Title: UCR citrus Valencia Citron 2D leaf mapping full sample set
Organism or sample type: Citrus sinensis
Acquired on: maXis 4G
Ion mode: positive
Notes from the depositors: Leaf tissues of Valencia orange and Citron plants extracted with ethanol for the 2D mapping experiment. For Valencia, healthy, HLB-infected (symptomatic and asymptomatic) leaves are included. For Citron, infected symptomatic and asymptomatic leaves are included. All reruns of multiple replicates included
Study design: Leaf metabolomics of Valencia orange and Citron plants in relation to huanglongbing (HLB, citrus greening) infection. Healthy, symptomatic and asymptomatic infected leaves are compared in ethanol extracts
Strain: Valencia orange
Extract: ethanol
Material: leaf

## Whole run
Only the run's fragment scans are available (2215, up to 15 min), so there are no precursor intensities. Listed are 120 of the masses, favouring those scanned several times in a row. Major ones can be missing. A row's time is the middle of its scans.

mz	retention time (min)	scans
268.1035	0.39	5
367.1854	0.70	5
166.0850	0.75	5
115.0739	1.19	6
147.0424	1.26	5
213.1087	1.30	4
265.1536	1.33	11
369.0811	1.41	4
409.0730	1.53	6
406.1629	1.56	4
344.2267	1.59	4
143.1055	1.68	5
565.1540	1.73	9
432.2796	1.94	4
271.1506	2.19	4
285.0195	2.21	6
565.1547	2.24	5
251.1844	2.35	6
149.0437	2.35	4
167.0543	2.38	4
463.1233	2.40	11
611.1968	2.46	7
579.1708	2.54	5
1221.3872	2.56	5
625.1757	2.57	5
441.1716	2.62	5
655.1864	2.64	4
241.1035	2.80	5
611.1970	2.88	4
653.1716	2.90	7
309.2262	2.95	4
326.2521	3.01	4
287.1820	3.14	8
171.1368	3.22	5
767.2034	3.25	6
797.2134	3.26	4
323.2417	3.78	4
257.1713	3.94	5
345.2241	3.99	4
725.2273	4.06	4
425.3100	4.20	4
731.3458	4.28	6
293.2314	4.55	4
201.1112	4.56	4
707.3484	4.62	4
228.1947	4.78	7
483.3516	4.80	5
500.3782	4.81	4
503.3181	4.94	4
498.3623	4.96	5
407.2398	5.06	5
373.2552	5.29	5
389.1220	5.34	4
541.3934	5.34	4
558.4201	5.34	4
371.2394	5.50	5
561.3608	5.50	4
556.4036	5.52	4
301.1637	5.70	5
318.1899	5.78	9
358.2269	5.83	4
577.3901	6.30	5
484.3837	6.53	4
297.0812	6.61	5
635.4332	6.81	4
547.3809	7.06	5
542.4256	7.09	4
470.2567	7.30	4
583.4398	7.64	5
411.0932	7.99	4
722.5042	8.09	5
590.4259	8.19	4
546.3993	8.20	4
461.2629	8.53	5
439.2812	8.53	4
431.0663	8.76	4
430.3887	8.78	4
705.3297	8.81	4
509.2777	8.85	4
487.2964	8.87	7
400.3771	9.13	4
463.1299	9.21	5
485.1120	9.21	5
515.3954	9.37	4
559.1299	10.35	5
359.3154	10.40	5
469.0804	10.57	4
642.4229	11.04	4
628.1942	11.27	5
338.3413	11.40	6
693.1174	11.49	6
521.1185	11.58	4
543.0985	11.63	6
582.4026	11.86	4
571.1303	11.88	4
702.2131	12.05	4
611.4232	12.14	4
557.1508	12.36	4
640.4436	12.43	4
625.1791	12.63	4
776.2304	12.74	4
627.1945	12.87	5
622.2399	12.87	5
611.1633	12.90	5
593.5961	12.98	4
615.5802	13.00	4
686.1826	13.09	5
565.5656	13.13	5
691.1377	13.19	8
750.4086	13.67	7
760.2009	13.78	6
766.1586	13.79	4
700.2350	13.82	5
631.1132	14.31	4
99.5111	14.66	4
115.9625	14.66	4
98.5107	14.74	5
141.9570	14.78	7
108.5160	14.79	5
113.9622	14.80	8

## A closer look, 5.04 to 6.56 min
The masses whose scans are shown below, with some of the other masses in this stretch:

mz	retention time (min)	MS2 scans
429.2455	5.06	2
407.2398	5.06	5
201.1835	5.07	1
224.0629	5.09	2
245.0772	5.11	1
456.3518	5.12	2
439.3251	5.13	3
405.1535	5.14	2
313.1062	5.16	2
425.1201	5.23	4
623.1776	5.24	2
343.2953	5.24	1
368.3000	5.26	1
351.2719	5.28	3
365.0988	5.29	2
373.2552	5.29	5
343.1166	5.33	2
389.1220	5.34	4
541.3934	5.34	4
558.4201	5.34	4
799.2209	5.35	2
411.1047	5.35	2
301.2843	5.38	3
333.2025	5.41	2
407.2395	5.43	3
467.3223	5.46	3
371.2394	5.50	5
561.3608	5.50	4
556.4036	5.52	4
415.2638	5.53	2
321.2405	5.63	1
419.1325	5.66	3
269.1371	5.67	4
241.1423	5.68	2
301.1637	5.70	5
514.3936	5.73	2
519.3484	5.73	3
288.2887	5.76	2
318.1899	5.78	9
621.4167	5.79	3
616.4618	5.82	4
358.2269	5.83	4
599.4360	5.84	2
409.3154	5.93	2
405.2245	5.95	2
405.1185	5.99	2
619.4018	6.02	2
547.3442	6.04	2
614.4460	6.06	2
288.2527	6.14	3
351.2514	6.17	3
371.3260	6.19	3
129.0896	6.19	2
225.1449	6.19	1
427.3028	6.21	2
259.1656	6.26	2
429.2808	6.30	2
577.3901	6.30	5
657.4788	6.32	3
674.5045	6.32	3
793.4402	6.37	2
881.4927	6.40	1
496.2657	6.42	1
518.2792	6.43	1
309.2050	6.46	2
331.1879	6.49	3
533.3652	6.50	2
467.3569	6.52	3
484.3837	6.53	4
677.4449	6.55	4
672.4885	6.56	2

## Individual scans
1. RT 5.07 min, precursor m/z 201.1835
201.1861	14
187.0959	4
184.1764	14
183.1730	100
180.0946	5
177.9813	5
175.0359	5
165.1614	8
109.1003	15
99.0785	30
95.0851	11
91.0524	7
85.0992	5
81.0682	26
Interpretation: Ion C12H25O2+, likely [M+H]+ of C12H24O2; structure open. (p = 0.70).
Peaks:
- 95.0851: C7H11+
- 109.1003: C8H13+
- 183.1730: C12H23O+ (loss of H2O)
- 201.1861: C12H25O2+ (precursor)

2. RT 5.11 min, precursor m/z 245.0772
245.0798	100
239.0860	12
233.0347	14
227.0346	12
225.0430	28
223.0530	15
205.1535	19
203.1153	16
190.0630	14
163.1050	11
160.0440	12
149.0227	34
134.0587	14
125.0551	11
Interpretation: Best ion formula, uncertain: C12H14NaO4+. A better scan would help confirm this. Much of the strong signal is not assigned to this ion.

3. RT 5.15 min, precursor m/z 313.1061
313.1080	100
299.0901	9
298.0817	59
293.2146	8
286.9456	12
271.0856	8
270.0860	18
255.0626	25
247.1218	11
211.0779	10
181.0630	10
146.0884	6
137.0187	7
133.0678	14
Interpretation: Ion C18H17O5+, likely [M+H]+ of C18H16O5; structure open. (p = 0.93).
Chance of each structure for C18H16O5 [M+H]+:
- 8% 8-Demethyleucalyptin, COc1ccc(-c2cc(=O)c3c(O)c(C)c(OC)cc3o2)cc1
- 7% 2-(4-hydroxyphenyl)-3,7-dimethoxy-5-methylchromen-4-one, COc1cc(C)c2c(=O)c(OC)c(-c3ccc(O)cc3)oc2c1
- 85% other
Peaks:
- 181.0630: C13H9O+ (loss of C5H8O4)
- 255.0626: C15H11O4+ (loss of C3H6O)
- 299.0901: C17H15O5+ (loss of CH2)
- 313.1080: C18H17O5+ (precursor)

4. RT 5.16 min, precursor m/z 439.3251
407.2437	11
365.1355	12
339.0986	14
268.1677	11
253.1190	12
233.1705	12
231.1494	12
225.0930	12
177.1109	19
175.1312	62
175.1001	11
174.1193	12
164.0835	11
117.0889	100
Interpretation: No confident formula. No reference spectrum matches.

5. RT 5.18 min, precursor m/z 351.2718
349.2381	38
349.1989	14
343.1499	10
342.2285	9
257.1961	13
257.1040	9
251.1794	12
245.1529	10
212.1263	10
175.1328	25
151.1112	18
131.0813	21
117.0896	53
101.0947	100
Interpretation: Best ion formula, uncertain: C18H39O6+. A better scan would help confirm this. (p = 0.69).
Chance of each structure for C18H38O6 [M+H]+:
- 15% CCCOC(C)COC(C)COC(C)COC(C)COC(C)CO
- 11% CC(C)OC(C)COC(C)COC(C)COC(C)COC(C)CO
- 8% CCCOCC(C)OCC(C)OCC(C)OCC(C)OCC(C)O
- 66% other
Peaks:
- 101.0947: C6H13O+
- 117.0896: C6H13O2+
- 151.1112: C10H15O+
- 175.1328: C9H19O3+ (loss of C9H20O3)

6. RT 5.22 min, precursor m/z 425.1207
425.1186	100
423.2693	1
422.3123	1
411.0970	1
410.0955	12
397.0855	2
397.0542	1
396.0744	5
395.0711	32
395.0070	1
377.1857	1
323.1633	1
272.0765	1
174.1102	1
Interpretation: Ion C21H22NaO8+, likely [M+Na]+ of C21H22O8; structure open. (p = 0.78). Class: Flavonoids. A better scan would help confirm this.
Peaks:
- 395.0711: C19H16NaO8+ (loss of C2H6)
- 397.0855: C19H18NaO8+ (loss of C2H4)
- 425.1186: C21H22NaO8+ (precursor)

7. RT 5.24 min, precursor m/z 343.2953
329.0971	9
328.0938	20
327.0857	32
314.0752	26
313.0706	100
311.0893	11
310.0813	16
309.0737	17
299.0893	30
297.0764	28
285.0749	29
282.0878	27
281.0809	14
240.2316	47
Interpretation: Composition C19H39N2O3+; not identified further.

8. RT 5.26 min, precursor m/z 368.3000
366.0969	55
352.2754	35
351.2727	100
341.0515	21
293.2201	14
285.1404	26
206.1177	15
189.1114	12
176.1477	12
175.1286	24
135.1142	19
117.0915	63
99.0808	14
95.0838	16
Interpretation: Best ion formula, uncertain: C18H42NO6+. Another ion of the same compound would help confirm this. Much of the strong signal is not assigned to this ion.

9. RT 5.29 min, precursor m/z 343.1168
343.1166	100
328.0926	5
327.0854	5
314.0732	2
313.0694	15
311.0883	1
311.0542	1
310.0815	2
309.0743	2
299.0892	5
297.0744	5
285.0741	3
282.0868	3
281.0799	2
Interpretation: Tentative: Scutellarein tetramethyl ether (C19H18O6, [M+H]+), c1(-c2ccc(OC)cc2)cc(=O)c2c(OC)c(OC)c(OC)cc2o1, or a close isomer. Could also be 7,3',4',5'-tetramethoxyflavone (COc1ccc2c(=O)cc(-c3cc(OC)c(OC)c(OC)c3)oc2c1).
Peaks:
- 281.0799: C17H13O4+ (loss of C2H6O2)
- 285.0741: C16H13O5+ (loss of C3H6O)
- 297.0744: C17H13O5+ (loss of C2H6O)
- 299.0892: C17H15O5+ (loss of C2H4O)
- 309.0743: C18H13O5+
- 311.0883: C18H15O5+ (loss of CH4O)
- 313.0694: C17H13O6+ (loss of C2H6)
- 327.0854: C18H15O6+ (loss of CH4)
- 343.1166: C19H19O6+ (precursor)

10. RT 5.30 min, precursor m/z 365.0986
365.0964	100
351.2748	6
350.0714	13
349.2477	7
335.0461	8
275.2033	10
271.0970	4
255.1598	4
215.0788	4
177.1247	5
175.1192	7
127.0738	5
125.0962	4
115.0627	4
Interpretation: Comes out with scan 9, and together they fit one molecule, C19H18O6, as [M+H]+ there and [M+Na]+ here. So this ion is probably C19H18NaO6+.

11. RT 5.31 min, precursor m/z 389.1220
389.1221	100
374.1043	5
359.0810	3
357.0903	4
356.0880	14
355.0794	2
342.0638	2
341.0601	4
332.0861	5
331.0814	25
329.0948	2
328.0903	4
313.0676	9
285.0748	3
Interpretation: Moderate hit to Artemetin, COc1ccc(-c2oc3cc(OC)c(OC)c(O)c3c(=O)c2OC)cc1OC; C20H20O8 as [M+H]+. The formula is firmer than the structure.
Peaks:
- 285.0748: C16H13O5+ (loss of C4H8O3)
- 313.0676: C17H13O6+ (loss of C3H8O2)
- 331.0814: C17H15O7+ (loss of C3H6O)
- 355.0794: C19H15O7+
- 389.1221: C20H21O8+ (precursor)

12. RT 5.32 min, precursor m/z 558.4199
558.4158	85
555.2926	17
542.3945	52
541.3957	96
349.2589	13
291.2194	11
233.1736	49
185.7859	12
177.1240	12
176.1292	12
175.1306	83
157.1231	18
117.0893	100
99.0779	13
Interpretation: Best ion formula, uncertain: C27H60NO10+.

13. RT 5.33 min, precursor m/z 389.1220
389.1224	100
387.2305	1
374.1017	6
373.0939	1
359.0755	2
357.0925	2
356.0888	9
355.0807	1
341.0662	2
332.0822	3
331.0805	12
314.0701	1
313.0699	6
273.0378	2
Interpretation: [M+H]+ of C20H20O8. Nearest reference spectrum Artemetin, COc1ccc(-c2oc3cc(OC)c(OC)c(O)c3c(=O)c2OC)cc1OC; the fit is partial, so an isomer is as likely. Belongs to Flavonoids.
Peaks:
- 313.0699: C17H13O6+ (loss of C3H8O2)
- 331.0805: C17H15O7+ (loss of C3H6O)
- 341.0662: C18H13O7+
- 355.0807: C19H15O7+
- 359.0755: C18H15O8+ (loss of C2H6)
- 373.0939: C19H17O8+ (loss of CH4)
- 389.1224: C20H21O8+ (precursor)

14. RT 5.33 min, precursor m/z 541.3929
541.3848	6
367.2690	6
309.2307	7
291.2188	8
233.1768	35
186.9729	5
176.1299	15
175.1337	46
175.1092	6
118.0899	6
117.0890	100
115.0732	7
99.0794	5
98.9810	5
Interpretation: Composition C27H57O10+; not identified further. A better scan would help confirm this. Much of the strong signal is not assigned to this ion.

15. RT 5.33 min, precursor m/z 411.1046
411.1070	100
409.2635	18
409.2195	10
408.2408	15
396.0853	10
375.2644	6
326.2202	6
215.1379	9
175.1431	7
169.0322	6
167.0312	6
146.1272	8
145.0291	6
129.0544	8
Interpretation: Elutes with scan 11, and together they fit one molecule, C20H20O8, as [M+H]+ there and [M+Na]+ here. So this ion is probably C20H20NaO8+.

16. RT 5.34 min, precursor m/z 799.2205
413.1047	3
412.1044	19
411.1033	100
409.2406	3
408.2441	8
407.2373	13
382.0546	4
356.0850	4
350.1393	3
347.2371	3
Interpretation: Comes out with scan 11, and together they fit one molecule, C20H20O8, as [M+H]+ there and [2M+Na]+ here. That would make the ion C40H40NaO16+.

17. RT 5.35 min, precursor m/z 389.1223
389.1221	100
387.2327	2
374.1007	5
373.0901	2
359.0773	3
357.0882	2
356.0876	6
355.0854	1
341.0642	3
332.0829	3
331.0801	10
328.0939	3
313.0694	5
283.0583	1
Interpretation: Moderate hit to Artemetin, COc1ccc(-c2oc3cc(OC)c(OC)c(O)c3c(=O)c2OC)cc1OC; C20H20O8 as [M+H]+. The formula is firmer than the structure. Compound class: Phenylpropanoids and polyketides / Flavonoids.
Peaks:
- 283.0583: C16H11O5+ (loss of C4H10O3)
- 313.0694: C17H13O6+ (loss of C3H8O2)
- 331.0801: C17H15O7+ (loss of C3H6O)
- 341.0642: C18H13O7+
- 359.0773: C18H15O8+ (loss of C2H6)
- 373.0901: C19H17O8+ (loss of CH4)
- 389.1221: C20H21O8+ (precursor)

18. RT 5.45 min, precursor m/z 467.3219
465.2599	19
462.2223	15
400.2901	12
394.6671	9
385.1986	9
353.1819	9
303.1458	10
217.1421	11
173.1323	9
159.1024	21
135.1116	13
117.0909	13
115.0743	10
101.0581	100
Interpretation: Composition C23H47O9+; not identified further. (p = 0.93).
Peaks:
- 101.0581: C5H9O2+
- 115.0743: C6H11O2+
- 117.0909: C6H13O2+
- 159.1024: C8H15O3+
- 173.1323: C13H17+
- 217.1421: C11H21O4+
- 353.1819: C15H29O9+ (loss of C8H18)

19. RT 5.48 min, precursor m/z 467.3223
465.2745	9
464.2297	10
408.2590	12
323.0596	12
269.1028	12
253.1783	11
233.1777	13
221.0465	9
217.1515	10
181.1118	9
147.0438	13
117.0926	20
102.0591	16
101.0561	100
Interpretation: Best ion formula, uncertain: C23H47O9+. Much of the strong signal is not assigned to this ion.

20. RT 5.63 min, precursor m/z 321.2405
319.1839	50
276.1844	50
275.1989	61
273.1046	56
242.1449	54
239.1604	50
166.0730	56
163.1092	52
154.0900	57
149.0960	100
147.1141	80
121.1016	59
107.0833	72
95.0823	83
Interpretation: Best ion formula, uncertain: C20H33O3+. A better scan would help confirm this. Much of the strong signal is not assigned to this ion.

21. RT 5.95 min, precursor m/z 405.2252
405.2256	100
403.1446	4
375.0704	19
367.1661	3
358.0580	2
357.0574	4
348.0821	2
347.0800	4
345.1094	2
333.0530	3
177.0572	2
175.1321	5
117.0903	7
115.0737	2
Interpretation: No confident formula. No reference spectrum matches.

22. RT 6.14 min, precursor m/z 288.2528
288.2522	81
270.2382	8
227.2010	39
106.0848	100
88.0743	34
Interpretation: [M+H]+ of C16H33NO3; a weak lead is Lauryl diethanolamide, CCCCCCCCCCCC(=O)N(CCO)CCO or something close to it. A better scan would help confirm this. (p = 0.53).
Chance of each structure for C16H33NO3 [M+H]+:
- 27% Lauryl diethanolamide, CCCCCCCCCCCC(=O)N(CCO)CCO
- 73% other
Peaks:
- 88.0743: C4H10NO+
- 106.0848: C4H12NO2+ (loss of C12H22O)
- 227.2010: C14H27O2+ (loss of C2H7NO)
- 288.2522: C16H34NO3+ (precursor)

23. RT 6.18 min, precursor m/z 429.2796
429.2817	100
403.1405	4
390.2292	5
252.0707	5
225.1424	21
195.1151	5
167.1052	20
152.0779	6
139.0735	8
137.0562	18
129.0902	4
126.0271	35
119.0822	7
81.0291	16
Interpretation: No confident formula. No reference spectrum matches.

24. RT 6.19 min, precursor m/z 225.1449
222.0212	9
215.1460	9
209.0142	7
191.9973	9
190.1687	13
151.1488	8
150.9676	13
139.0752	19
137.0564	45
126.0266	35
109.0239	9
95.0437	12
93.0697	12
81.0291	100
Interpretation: No confident formula. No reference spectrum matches.

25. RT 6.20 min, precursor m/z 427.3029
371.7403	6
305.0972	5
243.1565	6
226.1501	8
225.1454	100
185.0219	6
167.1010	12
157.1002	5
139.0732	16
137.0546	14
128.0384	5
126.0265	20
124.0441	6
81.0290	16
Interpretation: Best ion formula, uncertain: C22H44NaO6+. (p = 0.59).
Peaks:
- 139.0732: C6H12NaO2+
- 157.1002: C12H13+
- 225.1454: C11H22NaO3+

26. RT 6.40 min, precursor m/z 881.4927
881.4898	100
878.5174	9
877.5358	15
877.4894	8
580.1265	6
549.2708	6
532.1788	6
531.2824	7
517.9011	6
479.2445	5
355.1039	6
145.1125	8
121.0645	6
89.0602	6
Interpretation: Fragments with one fitting formula: 89.0602 C4H9O2+. Often a marker: 89.0602 (polyethylene glycol unit); isomers are possible. No confident formula. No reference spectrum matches.

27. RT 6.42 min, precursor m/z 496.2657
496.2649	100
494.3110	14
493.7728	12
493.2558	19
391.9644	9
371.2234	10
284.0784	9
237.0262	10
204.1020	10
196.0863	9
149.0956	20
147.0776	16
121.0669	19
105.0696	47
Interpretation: Fragments with one fitting formula: 105.0696 C8H9+. No confident formula. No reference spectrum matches.

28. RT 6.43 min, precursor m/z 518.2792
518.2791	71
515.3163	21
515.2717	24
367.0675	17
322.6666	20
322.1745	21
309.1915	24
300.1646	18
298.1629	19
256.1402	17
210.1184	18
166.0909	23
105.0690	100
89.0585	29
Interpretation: Fragments with one fitting formula: 89.0585 C4H9O2+. Often a marker: 89.0585 (polyethylene glycol unit); isomers are possible. No confident formula. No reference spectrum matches.

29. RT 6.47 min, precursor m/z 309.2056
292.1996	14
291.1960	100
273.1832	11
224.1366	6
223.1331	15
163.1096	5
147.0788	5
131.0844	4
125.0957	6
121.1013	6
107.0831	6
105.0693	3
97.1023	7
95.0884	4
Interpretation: Composition C18H29O4+; not identified further. (p = 0.98).
Peaks:
- 121.1013: C9H13+ (loss of C9H16O4)
- 125.0957: C8H13O+ (loss of C10H16O3)
- 131.0844: C10H11+ (loss of C8H18O4)
- 147.0788: C10H11O+ (loss of C8H18O3)
- 223.1331: C13H19O3+ (loss of C5H10O)
- 273.1832: C18H25O2+ (loss of 2 H2O)
- 291.1960: C18H27O3+ (loss of H2O)

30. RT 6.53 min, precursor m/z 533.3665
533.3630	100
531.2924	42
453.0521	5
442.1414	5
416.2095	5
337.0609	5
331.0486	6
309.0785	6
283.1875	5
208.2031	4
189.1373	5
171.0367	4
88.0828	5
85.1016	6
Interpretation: Fragments with one fitting formula: 85.1016 C6H13+. No confident formula. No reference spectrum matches.

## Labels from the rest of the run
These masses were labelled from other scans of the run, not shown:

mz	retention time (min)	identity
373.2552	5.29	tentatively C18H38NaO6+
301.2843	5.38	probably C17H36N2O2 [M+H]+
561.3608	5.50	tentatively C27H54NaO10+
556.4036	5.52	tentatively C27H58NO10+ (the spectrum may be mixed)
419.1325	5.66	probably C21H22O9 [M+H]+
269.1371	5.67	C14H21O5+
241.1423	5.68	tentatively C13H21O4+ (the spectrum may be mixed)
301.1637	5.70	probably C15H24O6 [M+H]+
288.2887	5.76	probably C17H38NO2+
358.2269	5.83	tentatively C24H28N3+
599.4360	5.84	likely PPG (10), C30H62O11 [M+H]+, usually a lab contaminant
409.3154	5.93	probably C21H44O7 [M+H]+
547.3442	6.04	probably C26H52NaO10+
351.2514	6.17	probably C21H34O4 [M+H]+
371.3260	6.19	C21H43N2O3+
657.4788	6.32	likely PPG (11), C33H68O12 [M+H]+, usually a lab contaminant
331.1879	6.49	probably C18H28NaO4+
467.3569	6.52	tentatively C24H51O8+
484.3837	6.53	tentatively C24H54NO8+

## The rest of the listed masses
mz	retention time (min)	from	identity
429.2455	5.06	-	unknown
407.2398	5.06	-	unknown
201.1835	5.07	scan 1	probably C12H24O2 [M+H]+
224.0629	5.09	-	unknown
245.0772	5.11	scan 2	tentatively C12H14NaO4+ (the spectrum may be mixed)
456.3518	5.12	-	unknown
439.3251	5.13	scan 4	unknown
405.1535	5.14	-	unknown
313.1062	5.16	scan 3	probably C18H16O5 [M+H]+
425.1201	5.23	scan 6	probably C21H22O8 [M+Na]+
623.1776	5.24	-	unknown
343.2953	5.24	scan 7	probably C19H39N2O3+
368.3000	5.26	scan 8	tentatively C18H42NO6+ (the spectrum may be mixed)
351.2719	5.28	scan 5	tentatively C18H39O6+
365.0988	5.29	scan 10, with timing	probably [M+Na]+ of the molecule that gives 343.1166 (tentatively Scutellarein tetramethyl ether or an isomer)
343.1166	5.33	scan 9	tentatively Scutellarein tetramethyl ether or an isomer, C19H18O6 [M+H]+
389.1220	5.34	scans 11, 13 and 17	tentatively Artemetin or an isomer, C20H20O8 [M+H]+
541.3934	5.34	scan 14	probably C27H57O10+ (the spectrum may be mixed)
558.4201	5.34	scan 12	tentatively C27H60NO10+
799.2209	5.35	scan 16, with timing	probably [2M+Na]+ of the molecule that gives 389.1220 (tentatively Artemetin or an isomer)
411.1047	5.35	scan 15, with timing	probably [M+Na]+ of the molecule that gives 389.1220 (tentatively Artemetin or an isomer)
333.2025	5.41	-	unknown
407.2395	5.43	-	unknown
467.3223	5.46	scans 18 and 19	C23H47O9+
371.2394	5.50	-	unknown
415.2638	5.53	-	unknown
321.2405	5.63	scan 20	tentatively C20H33O3+ (the spectrum may be mixed)
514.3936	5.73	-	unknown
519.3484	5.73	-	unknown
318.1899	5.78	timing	probably [M+NH4]+ of the molecule that gives 301.1637 (C15H24O6)
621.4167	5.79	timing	probably [M+Na]+ of the molecule that gives 599.4360 (likely PPG (10)), usually a lab contaminant
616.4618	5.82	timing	probably [M+NH4]+ of the molecule that gives 599.4360 (likely PPG (10)), usually a lab contaminant
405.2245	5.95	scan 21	unknown
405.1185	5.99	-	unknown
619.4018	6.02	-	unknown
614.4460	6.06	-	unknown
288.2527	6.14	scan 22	tentatively Lauryl diethanolamide or an isomer, C16H33NO3 [M+H]+, usually a lab contaminant
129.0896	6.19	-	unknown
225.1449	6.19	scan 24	unknown
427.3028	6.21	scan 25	tentatively C22H44NaO6+
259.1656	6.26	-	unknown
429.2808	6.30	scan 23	unknown
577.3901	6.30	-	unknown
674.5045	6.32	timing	probably [M+NH4]+ of the molecule that gives 657.4788 (likely PPG (11)), usually a lab contaminant
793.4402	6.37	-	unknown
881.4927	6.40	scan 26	unknown
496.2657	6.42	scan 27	unknown
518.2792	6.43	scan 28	unknown
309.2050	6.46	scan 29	C18H29O4+
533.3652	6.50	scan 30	unknown
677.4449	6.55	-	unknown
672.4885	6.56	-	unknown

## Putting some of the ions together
- At 5.33 min, 2 masses probably come from one molecule, tentatively Scutellarein tetramethyl ether or an isomer (C19H18O6): 343.1166 [M+H]+ and 365.0988 [M+Na]+.
- At 5.34 min, 3 masses probably come from one molecule, tentatively Artemetin or an isomer (C20H20O8): 389.1220 [M+H]+, 411.1047 [M+Na]+ and 799.2209 [2M+Na]+.
- At 5.70 min, 2 masses probably come from one molecule, C15H24O6: 301.1637 [M+H]+ and 318.1899 [M+NH4]+.
- At 5.84 min, 3 masses probably come from one molecule, likely PPG (10) (C30H62O11), usually a lab contaminant: 599.4360 [M+H]+, 621.4167 [M+Na]+ and 616.4618 [M+NH4]+.
- At 6.32 min, 2 masses probably come from one molecule, likely PPG (11) (C33H68O12), usually a lab contaminant: 657.4788 [M+H]+ and 674.5045 [M+NH4]+.